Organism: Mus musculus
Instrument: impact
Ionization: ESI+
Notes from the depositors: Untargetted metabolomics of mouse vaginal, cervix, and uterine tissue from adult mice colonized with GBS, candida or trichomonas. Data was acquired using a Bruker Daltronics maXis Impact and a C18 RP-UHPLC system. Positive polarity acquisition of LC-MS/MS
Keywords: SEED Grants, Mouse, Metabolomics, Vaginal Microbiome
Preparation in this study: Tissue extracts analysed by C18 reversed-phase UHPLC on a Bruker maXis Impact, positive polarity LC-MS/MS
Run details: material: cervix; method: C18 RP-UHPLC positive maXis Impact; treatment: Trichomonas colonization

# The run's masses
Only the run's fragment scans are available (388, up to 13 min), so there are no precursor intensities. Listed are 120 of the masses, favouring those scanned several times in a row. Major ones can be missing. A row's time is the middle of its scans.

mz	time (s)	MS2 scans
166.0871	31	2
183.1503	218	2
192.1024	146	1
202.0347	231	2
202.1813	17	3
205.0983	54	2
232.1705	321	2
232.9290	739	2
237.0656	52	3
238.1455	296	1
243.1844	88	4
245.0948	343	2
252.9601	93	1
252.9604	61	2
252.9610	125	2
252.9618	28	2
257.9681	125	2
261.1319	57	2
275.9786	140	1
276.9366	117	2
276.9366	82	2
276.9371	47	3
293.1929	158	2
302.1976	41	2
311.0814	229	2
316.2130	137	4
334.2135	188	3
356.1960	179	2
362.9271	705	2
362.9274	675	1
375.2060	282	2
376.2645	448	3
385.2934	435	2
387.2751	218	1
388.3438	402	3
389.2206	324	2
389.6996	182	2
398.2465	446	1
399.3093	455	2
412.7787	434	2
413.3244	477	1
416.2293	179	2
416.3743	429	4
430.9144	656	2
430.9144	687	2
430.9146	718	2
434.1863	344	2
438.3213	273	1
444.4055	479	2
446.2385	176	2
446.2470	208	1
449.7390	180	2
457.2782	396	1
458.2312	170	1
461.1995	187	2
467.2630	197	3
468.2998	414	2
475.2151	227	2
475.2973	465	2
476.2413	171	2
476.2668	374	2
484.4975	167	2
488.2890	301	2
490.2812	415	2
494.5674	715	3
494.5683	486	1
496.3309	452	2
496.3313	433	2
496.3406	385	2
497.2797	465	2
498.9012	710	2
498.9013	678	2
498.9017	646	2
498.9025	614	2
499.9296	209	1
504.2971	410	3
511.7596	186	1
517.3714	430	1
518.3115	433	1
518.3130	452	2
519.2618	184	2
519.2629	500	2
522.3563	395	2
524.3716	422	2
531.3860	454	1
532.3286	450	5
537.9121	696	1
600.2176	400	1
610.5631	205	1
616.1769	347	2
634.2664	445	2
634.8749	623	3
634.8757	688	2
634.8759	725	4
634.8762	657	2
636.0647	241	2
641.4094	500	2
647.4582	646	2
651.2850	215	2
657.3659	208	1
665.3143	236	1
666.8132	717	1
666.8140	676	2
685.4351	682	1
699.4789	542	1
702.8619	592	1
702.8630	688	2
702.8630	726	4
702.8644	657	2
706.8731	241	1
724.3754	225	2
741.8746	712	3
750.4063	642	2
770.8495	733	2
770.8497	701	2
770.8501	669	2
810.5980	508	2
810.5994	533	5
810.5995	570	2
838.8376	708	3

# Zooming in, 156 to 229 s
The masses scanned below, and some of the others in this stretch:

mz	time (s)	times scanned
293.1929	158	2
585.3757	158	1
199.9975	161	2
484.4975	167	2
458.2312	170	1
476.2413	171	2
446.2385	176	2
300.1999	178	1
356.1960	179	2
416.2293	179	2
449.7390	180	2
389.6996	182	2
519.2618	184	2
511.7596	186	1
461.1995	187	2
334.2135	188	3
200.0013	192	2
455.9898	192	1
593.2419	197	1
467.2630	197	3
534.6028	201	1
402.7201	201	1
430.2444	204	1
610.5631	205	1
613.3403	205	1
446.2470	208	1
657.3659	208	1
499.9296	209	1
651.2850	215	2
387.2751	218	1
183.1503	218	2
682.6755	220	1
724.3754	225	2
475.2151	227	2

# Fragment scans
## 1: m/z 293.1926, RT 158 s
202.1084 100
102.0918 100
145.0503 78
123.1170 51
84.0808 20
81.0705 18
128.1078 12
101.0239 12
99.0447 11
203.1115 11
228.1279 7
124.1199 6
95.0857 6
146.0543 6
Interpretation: By mass alone: 123.1170 C9H15+, 95.0857 C7H11+, 84.0808 C5H10N+, 81.0705 C6H9+.

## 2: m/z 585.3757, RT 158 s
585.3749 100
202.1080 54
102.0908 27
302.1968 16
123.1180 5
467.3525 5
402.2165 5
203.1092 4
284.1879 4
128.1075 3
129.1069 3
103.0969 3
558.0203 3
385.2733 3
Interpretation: Likely formula C30H52N2O9 ([M+H]+, ion C30H53N2O9+). Estimated probability 0.72.
Annotated peaks:
- m/z 585.3749 C30H53N2O9+ precursor
- m/z 467.3525 C26H47N2O5+ (C4H6O4 lost)
- m/z 402.2165 C19H32NO8+ (C11H21NO lost)
- m/z 385.2733 C20H37N2O5+
- m/z 302.1968 C15H28NO5+
- m/z 284.1879 C15H26NO4+
- m/z 202.1080 C9H16NO4+
- m/z 128.1075 C7H14NO+
- m/z 123.1180 C9H15+
- m/z 102.0908 C5H12NO+

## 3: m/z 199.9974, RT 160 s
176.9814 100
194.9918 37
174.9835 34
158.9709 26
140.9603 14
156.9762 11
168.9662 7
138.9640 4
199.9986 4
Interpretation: Reads as inorganic or metal-containing ion. Estimated probability 0.80.

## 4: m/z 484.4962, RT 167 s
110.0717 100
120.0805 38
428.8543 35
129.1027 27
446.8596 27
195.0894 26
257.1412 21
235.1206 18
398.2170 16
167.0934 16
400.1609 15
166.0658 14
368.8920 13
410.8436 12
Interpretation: Unassigned.

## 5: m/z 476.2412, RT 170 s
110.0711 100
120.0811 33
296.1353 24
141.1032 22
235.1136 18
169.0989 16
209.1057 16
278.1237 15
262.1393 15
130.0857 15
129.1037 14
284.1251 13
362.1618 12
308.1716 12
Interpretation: By mass alone: 141.1032 C7H13N2O+, 129.1037 C6H13N2O+, 120.0811 C8H10N+, 110.0711 C5H8N3+.

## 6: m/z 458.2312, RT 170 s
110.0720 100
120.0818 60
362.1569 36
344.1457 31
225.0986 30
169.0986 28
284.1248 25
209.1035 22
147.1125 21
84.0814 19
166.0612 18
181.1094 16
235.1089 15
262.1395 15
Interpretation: By mass alone: 147.1125 C6H15N2O2+, 120.0818 C8H10N+, 84.0814 C5H10N+.

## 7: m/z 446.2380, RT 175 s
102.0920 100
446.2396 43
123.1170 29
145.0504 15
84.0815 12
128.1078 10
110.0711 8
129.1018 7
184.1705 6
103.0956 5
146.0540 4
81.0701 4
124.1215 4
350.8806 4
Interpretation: Tentative composition C21H36NO9+. Estimated probability 0.52.
Annotated peaks:
- m/z 446.2396 C21H36NO9+ precursor
- m/z 184.1705 C11H22NO+
- m/z 145.0504 C6H9O4+
- m/z 128.1078 C7H14NO+
- m/z 123.1170 C9H15+
- m/z 102.0920 C5H12NO+
- m/z 84.0815 C5H10N+
- m/z 81.0701 C6H9+
Possible structures for C21H35NO9 [M+H]+ (probability):
- CC1(C)CC(OC(=O)CCC(=O)OCCOC(=O)CCC(=O)O)CC(C)(C)N1CCO (in silico) (21%)
- not listed (79%)

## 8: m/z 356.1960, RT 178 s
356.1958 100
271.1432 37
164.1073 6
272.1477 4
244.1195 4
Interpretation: Likely formula C18H27N3O3 ([M+Na]+, ion C18H27N3NaO3+). This ion alone may not settle the call. Estimated probability 0.75.
Annotated peaks:
- m/z 356.1958 C18H27N3NaO3+ precursor
- m/z 244.1195 C12H17N2NaO2+•
- m/z 164.1073 C10H14NO+ (C8H13N2NaO2 lost)

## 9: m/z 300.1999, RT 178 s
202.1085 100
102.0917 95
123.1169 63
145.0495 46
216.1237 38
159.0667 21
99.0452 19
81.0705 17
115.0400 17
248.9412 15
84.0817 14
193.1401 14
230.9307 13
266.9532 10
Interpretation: Reads as magnesium adduct ion (MgC12H31NO4Na+). Estimated probability 0.56.

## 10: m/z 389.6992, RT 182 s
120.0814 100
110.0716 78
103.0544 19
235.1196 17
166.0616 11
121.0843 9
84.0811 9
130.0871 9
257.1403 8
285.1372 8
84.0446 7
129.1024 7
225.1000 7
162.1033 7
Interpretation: By mass alone: 130.0871 C6H12NO2+, 120.0814 C8H10N+, 103.0544 C8H7+, 84.0811 C5H10N+, 84.0446 C4H6NO+.

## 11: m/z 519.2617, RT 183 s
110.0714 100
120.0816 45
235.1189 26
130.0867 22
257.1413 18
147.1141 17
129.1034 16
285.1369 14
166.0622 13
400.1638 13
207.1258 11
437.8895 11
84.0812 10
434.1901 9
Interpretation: By mass alone: 129.1034 C6H13N2O+, 120.0816 C8H10N+, 84.0812 C5H10N+.

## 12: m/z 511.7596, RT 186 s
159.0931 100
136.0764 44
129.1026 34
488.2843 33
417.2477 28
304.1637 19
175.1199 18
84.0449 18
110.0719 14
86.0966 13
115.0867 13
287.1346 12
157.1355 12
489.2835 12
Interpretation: By mass alone: 115.0867 C5H11N2O+, 86.0966 C5H12N+, 84.0449 C4H6NO+.

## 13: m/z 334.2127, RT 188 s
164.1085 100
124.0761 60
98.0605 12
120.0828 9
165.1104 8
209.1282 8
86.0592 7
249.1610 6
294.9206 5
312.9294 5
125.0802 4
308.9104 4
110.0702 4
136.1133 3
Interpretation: Likely formula C18H27N3O3 ([M+H]+, ion C18H28N3O3+). Estimated probability 0.89.
Annotated peaks:
- m/z 249.1610 C14H21N2O2+ (C4H7NO lost)
- m/z 209.1282 C11H17N2O2+ (C7H11NO lost)
- m/z 164.1085 C10H14NO+ (C8H14N2O2 lost)
- m/z 124.0761 C7H10NO+
- m/z 98.0605 C5H8NO+
- m/z 86.0592 C4H8NO+
Possible structures for C18H27N3O3 [M+H]+ (probability):
- O=C1CCCN1C=CCC(CCN1CCCC1=O)N1CCCC1=O (in silico) (7%)
- O=C1CCCN1C1CC(N2CCCC2=O)CC(N2CCCC2=O)C1 (in silico) (3%)
- not listed (90%)

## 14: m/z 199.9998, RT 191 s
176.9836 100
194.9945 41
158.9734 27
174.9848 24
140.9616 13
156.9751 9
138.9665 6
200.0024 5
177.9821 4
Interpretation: Reads as inorganic or metal-containing ion. Estimated probability 0.80.

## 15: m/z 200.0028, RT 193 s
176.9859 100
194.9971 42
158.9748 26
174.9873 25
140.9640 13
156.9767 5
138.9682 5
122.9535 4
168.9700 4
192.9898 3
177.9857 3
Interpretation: Reads as inorganic or metal-containing ion. Estimated probability 0.80.

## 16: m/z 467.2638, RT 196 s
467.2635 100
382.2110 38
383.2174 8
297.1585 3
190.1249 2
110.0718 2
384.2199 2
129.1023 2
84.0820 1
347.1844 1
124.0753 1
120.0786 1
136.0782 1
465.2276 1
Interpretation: Tentative composition C24H36N4NaO4+. Estimated probability 0.62.
Annotated peaks:
- m/z 467.2635 C24H36N4NaO4+ precursor
- m/z 383.2174 C20H30N3NaO3+•
- m/z 382.2110 C20H29N3NaO3+ (C4H7NO lost)
- m/z 129.1023 C6H13N2O+
- m/z 110.0718 C5H8N3+
Possible structures for C24H36N4O4 [M+Na]+ (probability):
- CCCNC(=O)N(C)CC1Oc2ncc(C3=CCCC3)cc2C(=O)N(C(C)CO)CC1C (10%)
- CC(C)NC(=O)N1CCC(CC(=O)O)C(CCN2CC3CC(C2)c2cccc(=O)n2C3)C1 (4%)
- CC(C)NC(=O)N(C)CC1Oc2ccc(NC(=O)C3CC3)cc2C(=O)N(C(C)C)CC1C (in silico) (3%)
- not listed (83%)

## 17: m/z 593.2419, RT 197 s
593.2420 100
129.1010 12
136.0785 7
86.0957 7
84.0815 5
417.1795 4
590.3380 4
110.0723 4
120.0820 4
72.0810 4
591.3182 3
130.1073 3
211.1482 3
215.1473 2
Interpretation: By mass alone: 120.0820 C8H10N+, 86.0957 C5H12N+, 84.0815 C5H10N+, 72.0810 C4H10N+.

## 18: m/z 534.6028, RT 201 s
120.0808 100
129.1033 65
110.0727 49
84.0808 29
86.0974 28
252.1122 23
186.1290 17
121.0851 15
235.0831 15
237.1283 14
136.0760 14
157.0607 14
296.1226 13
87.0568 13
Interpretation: By mass alone: 157.0607 C6H9N2O3+, 129.1033 C6H13N2O+, 120.0808 C8H10N+, 86.0974 C5H12N+, 84.0808 C5H10N+.

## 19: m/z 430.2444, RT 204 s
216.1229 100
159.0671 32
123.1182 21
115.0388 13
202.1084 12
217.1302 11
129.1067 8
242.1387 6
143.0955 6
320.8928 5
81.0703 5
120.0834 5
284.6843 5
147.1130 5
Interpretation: Likely COC(=O)CCC(=O)OCCN1C(C)(C)CC(OC(=O)CCC(=O)OC)CC1(C)C (C21H35NO8, [M+H]+). Estimated probability 0.76.
Annotated peaks:
- m/z 242.1387 C12H20NO4+ (C9H16O4 lost)
- m/z 216.1229 C10H18NO4+
- m/z 202.1084 C9H16NO4+
- m/z 123.1182 C9H15+
- m/z 115.0388 C5H7O3+ (piece *C(=O)CCC(=O)OC)
- m/z 81.0703 C6H9+
Possible structures for C21H35NO8 [M+H]+ (probability):
- COC(=O)CCC(=O)OCCN1C(C)(C)CC(OC(=O)CCC(=O)OC)CC1(C)C (76%)
- not listed (24%)

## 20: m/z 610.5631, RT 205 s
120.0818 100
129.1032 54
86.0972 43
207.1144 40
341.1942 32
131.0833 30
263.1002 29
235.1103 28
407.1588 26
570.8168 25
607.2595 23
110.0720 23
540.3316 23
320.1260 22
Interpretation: By mass alone: 129.1032 C6H13N2O+, 120.0818 C8H10N+, 86.0972 C5H12N+.

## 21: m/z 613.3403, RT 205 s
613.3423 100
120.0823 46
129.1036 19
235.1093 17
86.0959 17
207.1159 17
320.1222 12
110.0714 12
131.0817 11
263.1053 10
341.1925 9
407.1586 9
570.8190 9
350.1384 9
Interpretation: By mass alone: 131.0817 C5H11N2O2+, 129.1036 C6H13N2O+, 120.0823 C8H10N+, 86.0959 C5H12N+.

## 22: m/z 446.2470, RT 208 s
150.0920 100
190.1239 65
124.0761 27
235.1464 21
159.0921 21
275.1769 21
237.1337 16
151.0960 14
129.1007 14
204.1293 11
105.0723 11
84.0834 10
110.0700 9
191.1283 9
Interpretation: By mass alone: 159.0921 C10H11N2+.

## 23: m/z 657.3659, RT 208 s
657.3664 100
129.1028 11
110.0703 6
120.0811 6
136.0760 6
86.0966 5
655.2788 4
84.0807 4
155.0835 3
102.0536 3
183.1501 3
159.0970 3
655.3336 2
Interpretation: By mass alone: 120.0811 C8H10N+, 86.0966 C5H12N+, 84.0807 C5H10N+.

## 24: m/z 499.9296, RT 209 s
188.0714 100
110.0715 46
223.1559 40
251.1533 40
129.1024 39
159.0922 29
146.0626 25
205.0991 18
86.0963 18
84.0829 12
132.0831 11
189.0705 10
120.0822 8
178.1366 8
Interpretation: By mass alone: 159.0922 C10H11N2+, 120.0822 C8H10N+, 86.0963 C5H12N+.

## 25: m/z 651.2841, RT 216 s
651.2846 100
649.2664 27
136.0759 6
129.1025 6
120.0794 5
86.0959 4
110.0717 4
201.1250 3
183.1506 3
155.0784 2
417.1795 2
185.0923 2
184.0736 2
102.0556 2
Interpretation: By mass alone: 102.0556 C4H8NO2+, 86.0959 C5H12N+.

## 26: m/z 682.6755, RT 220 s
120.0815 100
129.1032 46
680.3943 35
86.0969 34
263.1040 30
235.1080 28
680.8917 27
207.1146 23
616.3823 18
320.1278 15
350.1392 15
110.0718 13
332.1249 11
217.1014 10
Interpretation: By mass alone: 129.1032 C6H13N2O+, 120.0815 C8H10N+, 86.0969 C5H12N+.

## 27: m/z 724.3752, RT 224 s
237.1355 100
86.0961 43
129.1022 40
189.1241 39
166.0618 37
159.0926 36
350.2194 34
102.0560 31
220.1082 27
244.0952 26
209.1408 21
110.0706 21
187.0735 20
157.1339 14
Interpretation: By mass alone: 102.0560 C4H8NO2+, 86.0961 C5H12N+.

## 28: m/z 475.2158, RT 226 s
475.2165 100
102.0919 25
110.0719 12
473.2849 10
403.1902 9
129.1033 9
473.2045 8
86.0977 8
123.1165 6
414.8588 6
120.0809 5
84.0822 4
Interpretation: By mass alone: 129.1033 C6H13N2O+, 120.0809 C8H10N+, 86.0977 C5H12N+, 84.0822 C5H10N+.

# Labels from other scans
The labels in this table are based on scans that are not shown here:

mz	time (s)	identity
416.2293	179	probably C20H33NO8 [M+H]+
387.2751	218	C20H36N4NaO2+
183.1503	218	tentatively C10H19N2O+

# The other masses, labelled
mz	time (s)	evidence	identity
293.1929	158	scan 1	not assigned
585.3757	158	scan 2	probably C30H52N2O9 [M+H]+
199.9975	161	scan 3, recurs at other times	probably an inorganic or metal-containing ion (perhaps background, or a peak's tail)
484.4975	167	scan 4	not assigned
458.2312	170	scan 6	not assigned
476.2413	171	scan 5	not assigned
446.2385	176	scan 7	tentatively C21H36NO9+
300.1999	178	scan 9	probably a magnesium adduct ion
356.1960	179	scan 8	probably C18H27N3O3 [M+Na]+
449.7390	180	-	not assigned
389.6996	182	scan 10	not assigned
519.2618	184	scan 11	not assigned
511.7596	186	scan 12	not assigned
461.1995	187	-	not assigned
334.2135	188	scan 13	probably C18H27N3O3 [M+H]+
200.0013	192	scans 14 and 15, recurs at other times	probably an inorganic or metal-containing ion (perhaps background, or a peak's tail)
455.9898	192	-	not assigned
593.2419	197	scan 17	not assigned
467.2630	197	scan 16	tentatively C24H36N4NaO4+
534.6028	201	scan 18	not assigned
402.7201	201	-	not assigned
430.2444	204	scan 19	likely COC(=O)CCC(=O)OCCN1C(C)(C)CC(OC(=O)CCC(=O)OC)CC1(C)C, C21H35NO8 [M+H]+, usually a lab contaminant
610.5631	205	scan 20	not assigned
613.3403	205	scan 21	not assigned
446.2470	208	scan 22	not assigned
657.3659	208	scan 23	not assigned
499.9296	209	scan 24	not assigned
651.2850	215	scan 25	not assigned
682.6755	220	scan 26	not assigned
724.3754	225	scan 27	not assigned
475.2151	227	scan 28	not assigned